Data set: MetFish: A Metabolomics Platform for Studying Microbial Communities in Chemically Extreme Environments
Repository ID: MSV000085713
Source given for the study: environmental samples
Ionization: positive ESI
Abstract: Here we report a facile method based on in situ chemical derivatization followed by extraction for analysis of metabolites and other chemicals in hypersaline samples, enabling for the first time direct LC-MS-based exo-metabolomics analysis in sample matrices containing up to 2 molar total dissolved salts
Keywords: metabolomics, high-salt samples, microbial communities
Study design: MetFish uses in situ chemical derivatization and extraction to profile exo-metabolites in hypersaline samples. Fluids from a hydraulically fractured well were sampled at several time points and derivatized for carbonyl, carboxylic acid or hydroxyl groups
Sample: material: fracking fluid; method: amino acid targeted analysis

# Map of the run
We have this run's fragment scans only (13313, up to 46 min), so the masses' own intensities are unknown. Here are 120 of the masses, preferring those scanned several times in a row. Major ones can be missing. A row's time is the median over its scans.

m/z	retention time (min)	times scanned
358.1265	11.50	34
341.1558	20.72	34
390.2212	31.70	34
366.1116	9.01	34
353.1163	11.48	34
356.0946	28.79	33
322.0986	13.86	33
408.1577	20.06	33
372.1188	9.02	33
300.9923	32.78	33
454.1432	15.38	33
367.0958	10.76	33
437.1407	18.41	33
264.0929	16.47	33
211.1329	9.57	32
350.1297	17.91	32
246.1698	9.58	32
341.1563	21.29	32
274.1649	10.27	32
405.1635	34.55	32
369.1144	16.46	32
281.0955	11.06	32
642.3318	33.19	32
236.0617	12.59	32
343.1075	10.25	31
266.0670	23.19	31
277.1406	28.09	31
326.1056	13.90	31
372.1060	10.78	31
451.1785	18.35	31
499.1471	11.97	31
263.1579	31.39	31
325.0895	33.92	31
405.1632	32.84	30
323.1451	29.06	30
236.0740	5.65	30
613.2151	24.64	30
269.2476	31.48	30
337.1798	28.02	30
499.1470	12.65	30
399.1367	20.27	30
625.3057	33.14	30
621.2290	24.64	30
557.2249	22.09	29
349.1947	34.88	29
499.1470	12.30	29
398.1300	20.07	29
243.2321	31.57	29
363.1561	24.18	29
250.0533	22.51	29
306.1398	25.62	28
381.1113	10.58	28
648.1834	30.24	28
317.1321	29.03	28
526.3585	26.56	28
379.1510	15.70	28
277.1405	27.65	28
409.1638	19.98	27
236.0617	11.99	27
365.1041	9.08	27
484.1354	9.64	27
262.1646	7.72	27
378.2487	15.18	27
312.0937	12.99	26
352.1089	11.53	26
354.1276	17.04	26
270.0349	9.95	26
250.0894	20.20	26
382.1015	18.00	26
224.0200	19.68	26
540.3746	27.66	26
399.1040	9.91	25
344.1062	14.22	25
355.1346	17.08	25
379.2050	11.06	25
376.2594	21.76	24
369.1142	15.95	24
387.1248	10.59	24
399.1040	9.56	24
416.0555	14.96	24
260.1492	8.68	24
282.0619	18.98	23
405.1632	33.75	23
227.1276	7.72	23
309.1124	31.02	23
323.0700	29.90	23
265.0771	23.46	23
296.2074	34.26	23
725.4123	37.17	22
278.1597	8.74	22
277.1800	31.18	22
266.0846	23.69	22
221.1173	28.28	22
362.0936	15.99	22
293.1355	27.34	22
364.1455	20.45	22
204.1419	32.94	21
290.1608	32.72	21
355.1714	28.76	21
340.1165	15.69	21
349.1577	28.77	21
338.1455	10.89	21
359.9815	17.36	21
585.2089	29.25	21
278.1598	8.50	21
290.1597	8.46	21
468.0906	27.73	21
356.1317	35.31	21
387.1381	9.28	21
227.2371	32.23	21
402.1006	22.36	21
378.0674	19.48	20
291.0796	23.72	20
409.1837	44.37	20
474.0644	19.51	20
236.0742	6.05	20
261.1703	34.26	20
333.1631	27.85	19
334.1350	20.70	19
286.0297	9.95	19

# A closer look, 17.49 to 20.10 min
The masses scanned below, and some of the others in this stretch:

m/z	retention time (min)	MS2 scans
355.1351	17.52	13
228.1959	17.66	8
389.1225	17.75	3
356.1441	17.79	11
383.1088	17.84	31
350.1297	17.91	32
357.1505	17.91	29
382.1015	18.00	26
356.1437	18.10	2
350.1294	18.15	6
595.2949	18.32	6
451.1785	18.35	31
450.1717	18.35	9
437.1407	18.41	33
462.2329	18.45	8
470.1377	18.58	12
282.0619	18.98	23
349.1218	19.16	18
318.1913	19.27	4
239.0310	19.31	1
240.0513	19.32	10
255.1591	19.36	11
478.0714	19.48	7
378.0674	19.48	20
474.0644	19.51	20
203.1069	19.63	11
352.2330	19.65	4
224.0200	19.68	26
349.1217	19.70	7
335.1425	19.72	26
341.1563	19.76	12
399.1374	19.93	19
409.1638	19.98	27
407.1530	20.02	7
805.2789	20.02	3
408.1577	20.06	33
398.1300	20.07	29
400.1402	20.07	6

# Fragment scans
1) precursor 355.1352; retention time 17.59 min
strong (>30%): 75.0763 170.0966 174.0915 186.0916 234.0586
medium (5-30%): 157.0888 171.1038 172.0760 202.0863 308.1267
No confident formula. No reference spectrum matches.

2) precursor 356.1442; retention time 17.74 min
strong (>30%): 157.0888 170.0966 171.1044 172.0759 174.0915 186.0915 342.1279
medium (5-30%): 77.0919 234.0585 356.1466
Probably not a sample metabolite as such: calcium adduct ion, CaC15H28N2O3S+.

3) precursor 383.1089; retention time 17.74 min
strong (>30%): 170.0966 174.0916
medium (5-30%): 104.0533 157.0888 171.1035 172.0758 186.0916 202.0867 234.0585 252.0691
Tentatively CSCCC(NS(=O)(=O)c1cccc2c(N(C)C)cccc12)C(=O)O (C17H22N2O4S2, [M+H]+).
Peak assignments:
  m/z 104.0533 C4H10NS+
  m/z 157.0888 C11H11N+•
  m/z 172.0758 C11H10NO+
  m/z 174.0916 C11H12NO+
  m/z 186.0916 C12H12NO+
  m/z 202.0867 C12H12NO2+
  m/z 234.0585 C12H12NO2S+
  m/z 252.0691 C12H14NO3S+
Chance of each structure for C17H22N2O4S2 [M+H]+:
  CSCCC(NS(=O)(=O)c1cccc2c(N(C)C)cccc12)C(=O)O 59%
  other 41%

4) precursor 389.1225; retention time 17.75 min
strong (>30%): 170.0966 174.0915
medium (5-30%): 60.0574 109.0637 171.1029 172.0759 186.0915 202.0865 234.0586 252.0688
Fragments with one fitting formula: 172.0759 C11H10NO+. No confident formula. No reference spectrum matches.

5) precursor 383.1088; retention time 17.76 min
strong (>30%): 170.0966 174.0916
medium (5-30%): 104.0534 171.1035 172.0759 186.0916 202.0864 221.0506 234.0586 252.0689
Tentatively CSCCC(NS(=O)(=O)c1cccc2c(N(C)C)cccc12)C(=O)O (C17H22N2O4S2, [M+H]+).
Peak assignments:
  m/z 104.0534 C4H10NS+
  m/z 172.0759 C11H10NO+
  m/z 174.0916 C11H12NO+
  m/z 186.0916 C12H12NO+
  m/z 202.0864 C12H12NO2+
  m/z 234.0586 C12H12NO2S+
Chance of each structure for C17H22N2O4S2 [M+H]+:
  CSCCC(NS(=O)(=O)c1cccc2c(N(C)C)cccc12)C(=O)O 59%
  other 41%

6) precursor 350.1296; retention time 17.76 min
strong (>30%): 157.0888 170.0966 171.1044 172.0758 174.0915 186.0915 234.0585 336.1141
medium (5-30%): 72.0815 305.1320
Ion formula probably C15H20N5O3S+. This ion alone may not settle the call.
Peak assignments:
  m/z 72.0815 C4H10N+
  m/z 157.0888 C11H11N+•
  m/z 172.0758 C11H10NO+
  m/z 174.0915 C11H12NO+
  m/z 186.0915 C12H12NO+
  m/z 234.0585 C12H12NO2S+
  m/z 305.1320 C14H19N5OS+•
  m/z 336.1141 C14H18N5O3S+ (loss of CH2)

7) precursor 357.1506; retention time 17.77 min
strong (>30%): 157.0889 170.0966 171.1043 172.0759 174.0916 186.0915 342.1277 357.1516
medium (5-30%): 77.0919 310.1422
No confident formula. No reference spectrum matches.

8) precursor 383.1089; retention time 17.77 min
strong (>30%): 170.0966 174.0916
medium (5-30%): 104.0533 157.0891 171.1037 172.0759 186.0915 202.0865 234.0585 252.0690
Tentatively CSCCC(NS(=O)(=O)c1cccc2c(N(C)C)cccc12)C(=O)O (C17H22N2O4S2, [M+H]+).
Peak assignments:
  m/z 104.0533 C4H10NS+
  m/z 172.0759 C11H10NO+
  m/z 174.0916 C11H12NO+
  m/z 186.0915 C12H12NO+
  m/z 202.0865 C12H12NO2+
  m/z 234.0585 C12H12NO2S+
  m/z 252.0690 C12H14NO3S+
Chance of each structure for C17H22N2O4S2 [M+H]+:
  CSCCC(NS(=O)(=O)c1cccc2c(N(C)C)cccc12)C(=O)O 59%
  other 41%

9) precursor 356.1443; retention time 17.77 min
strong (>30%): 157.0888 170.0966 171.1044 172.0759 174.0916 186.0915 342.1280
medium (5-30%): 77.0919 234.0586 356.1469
Probably not a sample metabolite as such: calcium adduct ion, CaC15H28N2O3S+.

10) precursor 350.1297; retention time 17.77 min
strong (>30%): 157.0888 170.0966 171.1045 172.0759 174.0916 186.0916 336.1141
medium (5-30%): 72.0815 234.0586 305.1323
Fragments with one fitting formula: 72.0815 C4H10N+. No confident formula. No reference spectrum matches.

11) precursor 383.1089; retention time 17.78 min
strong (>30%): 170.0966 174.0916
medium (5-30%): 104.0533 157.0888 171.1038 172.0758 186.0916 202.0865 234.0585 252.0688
Tentatively CSCCC(NS(=O)(=O)c1cccc2c(N(C)C)cccc12)C(=O)O (C17H22N2O4S2, [M+H]+).
Peak assignments:
  m/z 104.0533 C4H10NS+
  m/z 157.0888 C11H11N+•
  m/z 172.0758 C11H10NO+
  m/z 174.0916 C11H12NO+
  m/z 186.0916 C12H12NO+
  m/z 202.0865 C12H12NO2+
  m/z 234.0585 C12H12NO2S+
Chance of each structure for C17H22N2O4S2 [M+H]+:
  CSCCC(NS(=O)(=O)c1cccc2c(N(C)C)cccc12)C(=O)O 59%
  other 41%

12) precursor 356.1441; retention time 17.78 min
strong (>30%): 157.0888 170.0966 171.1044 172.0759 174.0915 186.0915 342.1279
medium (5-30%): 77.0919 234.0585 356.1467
Probably not a sample metabolite as such: calcium adduct ion, CaC15H28N2O3S+.

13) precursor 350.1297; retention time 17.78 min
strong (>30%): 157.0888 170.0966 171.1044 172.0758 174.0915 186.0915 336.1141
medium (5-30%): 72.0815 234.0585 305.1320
Ion formula probably C15H20N5O3S+. This ion alone may not settle the call.
Peak assignments:
  m/z 72.0815 C4H10N+
  m/z 157.0888 C11H11N+•
  m/z 172.0758 C11H10NO+
  m/z 174.0915 C11H12NO+
  m/z 186.0915 C12H12NO+
  m/z 234.0585 C12H12NO2S+
  m/z 305.1320 C14H19N5OS+•
  m/z 336.1141 C14H18N5O3S+ (loss of CH2)

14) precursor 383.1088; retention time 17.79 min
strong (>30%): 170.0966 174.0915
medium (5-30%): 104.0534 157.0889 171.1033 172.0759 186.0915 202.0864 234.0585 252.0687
Tentatively CSCCC(NS(=O)(=O)c1cccc2c(N(C)C)cccc12)C(=O)O (C17H22N2O4S2, [M+H]+).
Peak assignments:
  m/z 104.0534 C4H10NS+
  m/z 157.0889 C11H11N+•
  m/z 172.0759 C11H10NO+
  m/z 174.0915 C11H12NO+
  m/z 186.0915 C12H12NO+
  m/z 202.0864 C12H12NO2+
  m/z 234.0585 C12H12NO2S+
Chance of each structure for C17H22N2O4S2 [M+H]+:
  CSCCC(NS(=O)(=O)c1cccc2c(N(C)C)cccc12)C(=O)O 59%
  other 41%

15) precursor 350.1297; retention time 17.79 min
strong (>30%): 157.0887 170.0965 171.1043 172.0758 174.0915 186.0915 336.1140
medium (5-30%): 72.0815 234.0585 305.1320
Fragments with one fitting formula: 72.0815 C4H10N+. No confident formula. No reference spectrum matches.

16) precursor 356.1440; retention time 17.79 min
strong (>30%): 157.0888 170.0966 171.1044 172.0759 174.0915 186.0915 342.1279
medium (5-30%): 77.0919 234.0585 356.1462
Probably not a sample metabolite as such: calcium adduct ion, CaC15H28N2O3S+.

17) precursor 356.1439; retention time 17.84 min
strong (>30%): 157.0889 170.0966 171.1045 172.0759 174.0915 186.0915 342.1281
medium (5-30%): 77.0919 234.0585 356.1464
Probably not a sample metabolite as such: calcium adduct ion, CaC15H28N2O3S+.

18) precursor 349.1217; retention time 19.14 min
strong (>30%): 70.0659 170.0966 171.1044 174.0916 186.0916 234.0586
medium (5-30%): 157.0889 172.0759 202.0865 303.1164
[M+H]+ of C17H20N2O4S; a weak lead is CN(C)c1cccc2c(S(=O)(=O)N3CCCC3C(=O)O)cccc12 or something close to it.
Peak assignments:
  m/z 70.0659 C4H8N+
  m/z 157.0889 C11H11N+•
  m/z 172.0759 C11H10NO+
  m/z 174.0916 C11H12NO+
  m/z 186.0916 C12H12NO+
  m/z 202.0865 C12H12NO2+
  m/z 234.0586 C12H12NO2S+
Chance of each structure for C17H20N2O4S [M+H]+:
  CN(C)c1cccc2c(S(=O)(=O)N3CCCC3C(=O)O)cccc12 36%
  other 64%

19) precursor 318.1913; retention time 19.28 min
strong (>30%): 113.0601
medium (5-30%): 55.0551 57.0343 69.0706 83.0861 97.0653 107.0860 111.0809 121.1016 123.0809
Ion formula probably C15H28NO6+.
Peak assignments:
  m/z 55.0551 C4H7+
  m/z 57.0343 C3H5O+
  m/z 69.0706 C5H9+
  m/z 83.0861 C6H11+
  m/z 97.0653 C6H9O+
  m/z 107.0860 C8H11+
  m/z 111.0809 C7H11O+
  m/z 113.0601 C6H9O2+
  m/z 121.1016 C9H13+
  m/z 123.0809 C8H11O+

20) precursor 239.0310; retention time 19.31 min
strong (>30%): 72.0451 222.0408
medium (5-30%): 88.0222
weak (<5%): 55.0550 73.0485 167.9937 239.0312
C10H11N2OS2+; most likely C10H10N2OS2 as [M+H]+. No structure assigned.
Peak assignments:
  m/z 72.0451 C3H6NO+
  m/z 88.0222 C3H6NS+
  m/z 239.0312 C10H11N2OS2+ precursor
Chance of each structure for C10H10N2OS2 [M+H]+:
  S-(1,3-benzothiazol-2-yl) N,N-dimethylcarbamothioate, CN(C)C(=O)Sc1nc2ccccc2s1 37%
  other 63%

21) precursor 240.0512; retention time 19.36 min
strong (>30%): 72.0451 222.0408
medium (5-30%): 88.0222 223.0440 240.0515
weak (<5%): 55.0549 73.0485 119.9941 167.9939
C11H14NOS2+; most likely C11H13NOS2 as [M+H]+. No structure assigned. A better scan would help confirm this.
Peak assignments:
  m/z 72.0451 C3H6NO+
  m/z 88.0222 C3H6NS+
  m/z 222.0408 C11H12NS2+ (loss of H2O)
  m/z 240.0515 C11H14NOS2+ precursor
Chance of each structure for C11H13NOS2 [M+H]+:
  3-(1,3-benzothiazol-2-ylsulfanyl)butan-2-ol, CC(O)C(C)Sc1nc2ccccc2s1 20%
  1-(1,3-benzothiazol-2-ylsulfanyl)butan-2-ol, CCC(O)CSc1nc2ccccc2s1 14%
  4-(1,3-benzothiazol-2-ylsulfanyl)butan-2-ol, CC(O)CCSc1nc2ccccc2s1 4%
  other 62%

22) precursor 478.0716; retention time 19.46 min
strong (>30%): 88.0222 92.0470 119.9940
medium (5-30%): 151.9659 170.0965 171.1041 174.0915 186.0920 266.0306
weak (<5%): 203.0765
No confident formula. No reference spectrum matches.

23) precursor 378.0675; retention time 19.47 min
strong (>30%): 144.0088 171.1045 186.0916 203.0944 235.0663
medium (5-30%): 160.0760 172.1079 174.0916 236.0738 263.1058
Ion formula probably C17H17ClN3O3S+.
Peak assignments:
  m/z 160.0760 C10H10NO+
  m/z 174.0916 C11H12NO+
  m/z 186.0916 C12H12NO+
  m/z 203.0944 C12H13NO2+•
  m/z 235.0663 C12H13NO2S+•

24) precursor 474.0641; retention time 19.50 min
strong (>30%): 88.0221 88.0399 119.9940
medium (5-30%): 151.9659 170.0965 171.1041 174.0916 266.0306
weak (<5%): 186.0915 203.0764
Formula candidates: C17H20N3O9S2+ 0.53. Top candidate: [M+H]+ of C17H19N3O9S2. If C17H20N3O9S2+: assigned product ions: 186.0915 C12H12NO+, 174.0916 C11H12NO+, 151.9659 C2H2NO5S+, 88.0399 C3H6NO2+, 88.0221 C3H6NS+. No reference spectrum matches.

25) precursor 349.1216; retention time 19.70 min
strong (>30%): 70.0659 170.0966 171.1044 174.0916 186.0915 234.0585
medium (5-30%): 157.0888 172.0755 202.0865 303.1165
[M+H]+ of C17H20N2O4S; a weak lead is CN(C)c1cccc2c(S(=O)(=O)N3CCCC3C(=O)O)cccc12 or something close to it.
Peak assignments:
  m/z 70.0659 C4H8N+
  m/z 157.0888 C11H11N+•
  m/z 172.0755 C11H10NO+
  m/z 174.0916 C11H12NO+
  m/z 186.0915 C12H12NO+
  m/z 202.0865 C12H12NO2+
  m/z 234.0585 C12H12NO2S+
  m/z 303.1165 C16H19N2O2S+ (loss of CH2O2)
Chance of each structure for C17H20N2O4S [M+H]+:
  CN(C)c1cccc2c(S(=O)(=O)N3CCCC3C(=O)O)cccc12 36%
  other 64%

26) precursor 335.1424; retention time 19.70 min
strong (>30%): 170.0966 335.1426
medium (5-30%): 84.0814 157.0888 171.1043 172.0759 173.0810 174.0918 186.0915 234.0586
[M+H]+ of C17H22N2O3S; a weak lead is 1-[5-(dimethylamino)naphthalen-1-yl]sulfonylpiperidin-3-ol, CN(C)c1cccc2c(S(=O)(=O)N3CCCC(O)C3)cccc12 or something close to it.
Peak assignments:
  m/z 84.0814 C5H10N+
  m/z 157.0888 C11H11N+•
  m/z 172.0759 C11H10NO+
  m/z 174.0918 C11H12NO+
  m/z 186.0915 C12H12NO+
  m/z 234.0586 C12H12NO2S+
  m/z 335.1426 C17H23N2O3S+ precursor
Chance of each structure for C17H22N2O3S [M+H]+:
  1-[5-(dimethylamino)naphthalen-1-yl]sulfonylpiperidin-3-ol, CN(C)c1cccc2c(S(=O)(=O)N3CCCC(O)C3)cccc12 41%
  1-[5-(dimethylamino)naphthalen-1-yl]sulfonylpiperidin-4-ol, CN(C)c1cccc2c(S(=O)(=O)N3CCC(O)CC3)cccc12 17%
  CN(C)c1cccc2c(S(=O)(=O)N3CCCC3CO)cccc12 4%
  other 38%

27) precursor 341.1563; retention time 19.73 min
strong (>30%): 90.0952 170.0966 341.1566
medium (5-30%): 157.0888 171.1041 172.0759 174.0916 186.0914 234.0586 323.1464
Precursor loses H2O to 323.1464. No confident formula. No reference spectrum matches.

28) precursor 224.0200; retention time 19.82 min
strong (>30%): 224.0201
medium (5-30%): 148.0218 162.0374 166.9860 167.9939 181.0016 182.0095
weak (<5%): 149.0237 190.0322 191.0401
Likely 1-(1,3-benzothiazol-2-ylsulfanyl)propan-2-one, CC(=O)CSc1nc2ccccc2s1 (C10H9NOS2, [M+H]+).
Peak assignments:
  m/z 148.0218 C8H6NS+ (loss of C2H4OS)
  m/z 162.0374 C9H8NS+ (loss of CH2OS)
  m/z 166.9860 C7H5NS2+•
  m/z 167.9939 C7H6NS2+ (piece *Sc1nc2ccccc2s1)
  m/z 181.0016 C8H7NS2+•
  m/z 182.0095 C8H8NS2+ (loss of C2H2O)
  m/z 190.0322 C10H8NOS+ (loss of H2S)
  m/z 191.0401 C10H9NOS+•
  m/z 224.0201 C10H10NOS2+ precursor
Chance of each structure for C10H9NOS2 [M+H]+:
  1-(1,3-benzothiazol-2-ylsulfanyl)propan-2-one, CC(=O)CSc1nc2ccccc2s1 76%
  other 24%

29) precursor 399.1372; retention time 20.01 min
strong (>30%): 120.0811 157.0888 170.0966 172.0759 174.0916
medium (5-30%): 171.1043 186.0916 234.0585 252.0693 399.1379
Tentatively CN(C)c1cccc2c(S(=O)(=O)NC(Cc3ccccc3)C(=O)O)cccc12 (C21H22N2O4S, [M+H]+).
Peak assignments:
  m/z 120.0811 C8H10N+
  m/z 157.0888 C11H11N+•
  m/z 172.0759 C11H10NO+
  m/z 174.0916 C11H12NO+
  m/z 186.0916 C12H12NO+
  m/z 234.0585 C12H12NO2S+
  m/z 399.1379 C21H23N2O4S+ precursor
Chance of each structure for C21H22N2O4S [M+H]+:
  CN(C)c1cccc2c(S(=O)(=O)NC(Cc3ccccc3)C(=O)O)cccc12 56%
  other 44%

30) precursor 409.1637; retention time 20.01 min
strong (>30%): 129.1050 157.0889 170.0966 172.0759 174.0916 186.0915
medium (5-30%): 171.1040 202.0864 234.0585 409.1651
Fragments with one fitting formula: 174.0916 C11H12NO+, 172.0759 C11H10NO+. No confident formula. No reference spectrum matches.

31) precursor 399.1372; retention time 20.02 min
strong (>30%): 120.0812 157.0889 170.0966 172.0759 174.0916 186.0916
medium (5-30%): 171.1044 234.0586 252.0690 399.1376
Tentatively CN(C)c1cccc2c(S(=O)(=O)NC(Cc3ccccc3)C(=O)O)cccc12 (C21H22N2O4S, [M+H]+).
Peak assignments:
  m/z 120.0812 C8H10N+
  m/z 157.0889 C11H11N+•
  m/z 172.0759 C11H10NO+
  m/z 174.0916 C11H12NO+
  m/z 186.0916 C12H12NO+
  m/z 234.0586 C12H12NO2S+
  m/z 399.1376 C21H23N2O4S+ precursor
Chance of each structure for C21H22N2O4S [M+H]+:
  CN(C)c1cccc2c(S(=O)(=O)NC(Cc3ccccc3)C(=O)O)cccc12 56%
  other 44%

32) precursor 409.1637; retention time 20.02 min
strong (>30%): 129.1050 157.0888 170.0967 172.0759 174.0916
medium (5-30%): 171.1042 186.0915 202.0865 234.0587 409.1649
Fragments with one fitting formula: 172.0759 C11H10NO+. No confident formula. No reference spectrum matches.

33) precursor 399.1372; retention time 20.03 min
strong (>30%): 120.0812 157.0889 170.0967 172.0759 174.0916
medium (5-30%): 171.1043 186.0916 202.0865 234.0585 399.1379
Tentatively CN(C)c1cccc2c(S(=O)(=O)NC(Cc3ccccc3)C(=O)O)cccc12 (C21H22N2O4S, [M+H]+).
Peak assignments:
  m/z 120.0812 C8H10N+
  m/z 157.0889 C11H11N+•
  m/z 172.0759 C11H10NO+
  m/z 174.0916 C11H12NO+
  m/z 186.0916 C12H12NO+
  m/z 202.0865 C12H12NO2+
  m/z 234.0585 C12H12NO2S+
  m/z 399.1379 C21H23N2O4S+ precursor
Chance of each structure for C21H22N2O4S [M+H]+:
  CN(C)c1cccc2c(S(=O)(=O)NC(Cc3ccccc3)C(=O)O)cccc12 56%
  other 44%

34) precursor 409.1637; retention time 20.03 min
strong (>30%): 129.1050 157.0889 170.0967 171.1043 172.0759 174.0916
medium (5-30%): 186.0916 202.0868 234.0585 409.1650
Fragments with one fitting formula: 174.0916 C11H12NO+, 172.0759 C11H10NO+. No confident formula. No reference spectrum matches.

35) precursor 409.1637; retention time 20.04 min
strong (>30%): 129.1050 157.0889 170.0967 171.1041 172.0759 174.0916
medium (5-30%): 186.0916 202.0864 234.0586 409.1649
Fragments with one fitting formula: 174.0916 C11H12NO+, 172.0759 C11H10NO+. No confident formula. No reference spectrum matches.

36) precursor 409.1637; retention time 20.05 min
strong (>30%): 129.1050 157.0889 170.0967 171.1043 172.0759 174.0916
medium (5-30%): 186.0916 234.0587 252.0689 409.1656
Fragments with one fitting formula: 174.0916 C11H12NO+, 172.0759 C11H10NO+. No confident formula. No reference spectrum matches.

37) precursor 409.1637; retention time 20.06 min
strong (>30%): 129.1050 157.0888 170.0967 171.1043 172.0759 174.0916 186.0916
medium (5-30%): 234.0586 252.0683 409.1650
Fragments with one fitting formula: 172.0759 C11H10NO+. No confident formula. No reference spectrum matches.

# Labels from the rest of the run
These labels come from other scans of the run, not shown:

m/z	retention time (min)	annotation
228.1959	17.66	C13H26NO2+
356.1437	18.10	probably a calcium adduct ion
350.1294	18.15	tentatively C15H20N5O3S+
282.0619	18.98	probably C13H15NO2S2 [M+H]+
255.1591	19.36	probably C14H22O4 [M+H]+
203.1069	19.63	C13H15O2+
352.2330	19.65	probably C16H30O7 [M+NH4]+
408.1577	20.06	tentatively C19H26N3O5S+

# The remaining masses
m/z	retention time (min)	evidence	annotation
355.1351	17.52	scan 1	unlabelled
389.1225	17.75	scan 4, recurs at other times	unlabelled (perhaps background, or a peak's tail)
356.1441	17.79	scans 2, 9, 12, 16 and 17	probably a calcium adduct ion
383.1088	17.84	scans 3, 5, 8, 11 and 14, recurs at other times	tentatively CSCCC(NS(=O)(=O)c1cccc2c(N(C)C)cccc12)C(=O)O, C17H22N2O4S2 [M+H]+ (perhaps background, or a peak's tail)
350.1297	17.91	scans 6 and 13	tentatively C15H20N5O3S+
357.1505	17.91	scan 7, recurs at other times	unlabelled (perhaps background, or a peak's tail)
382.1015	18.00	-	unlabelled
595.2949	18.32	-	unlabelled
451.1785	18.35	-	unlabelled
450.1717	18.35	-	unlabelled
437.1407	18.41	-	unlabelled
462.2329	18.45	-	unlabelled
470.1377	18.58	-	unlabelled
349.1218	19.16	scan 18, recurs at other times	tentatively CN(C)c1cccc2c(S(=O)(=O)N3CCCC3C(=O)O)cccc12 or an isomer, C17H20N2O4S [M+H]+ (perhaps background, or a peak's tail)
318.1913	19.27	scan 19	tentatively C15H28NO6+
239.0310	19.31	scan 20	probably C10H10N2OS2 [M+H]+
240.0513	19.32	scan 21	probably C11H13NOS2 [M+H]+
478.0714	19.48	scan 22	unlabelled
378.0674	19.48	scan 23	tentatively C17H17ClN3O3S+
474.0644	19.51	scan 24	unlabelled
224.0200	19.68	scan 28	likely 1-(1,3-benzothiazol-2-ylsulfanyl)propan-2-one, C10H9NOS2 [M+H]+, usually a lab contaminant
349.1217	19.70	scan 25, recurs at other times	tentatively CN(C)c1cccc2c(S(=O)(=O)N3CCCC3C(=O)O)cccc12 or an isomer, C17H20N2O4S [M+H]+ (perhaps background, or a peak's tail)
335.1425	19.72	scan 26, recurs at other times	tentatively 1-[5-(dimethylamino)naphthalen-1-yl]sulfonylpiperidin-3-ol or an isomer, C17H22N2O3S [M+H]+ (perhaps background, or a peak's tail)
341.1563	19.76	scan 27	unlabelled
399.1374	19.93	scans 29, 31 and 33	tentatively CN(C)c1cccc2c(S(=O)(=O)NC(Cc3ccccc3)C(=O)O)cccc12, C21H22N2O4S [M+H]+
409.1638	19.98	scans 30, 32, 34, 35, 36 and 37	unlabelled
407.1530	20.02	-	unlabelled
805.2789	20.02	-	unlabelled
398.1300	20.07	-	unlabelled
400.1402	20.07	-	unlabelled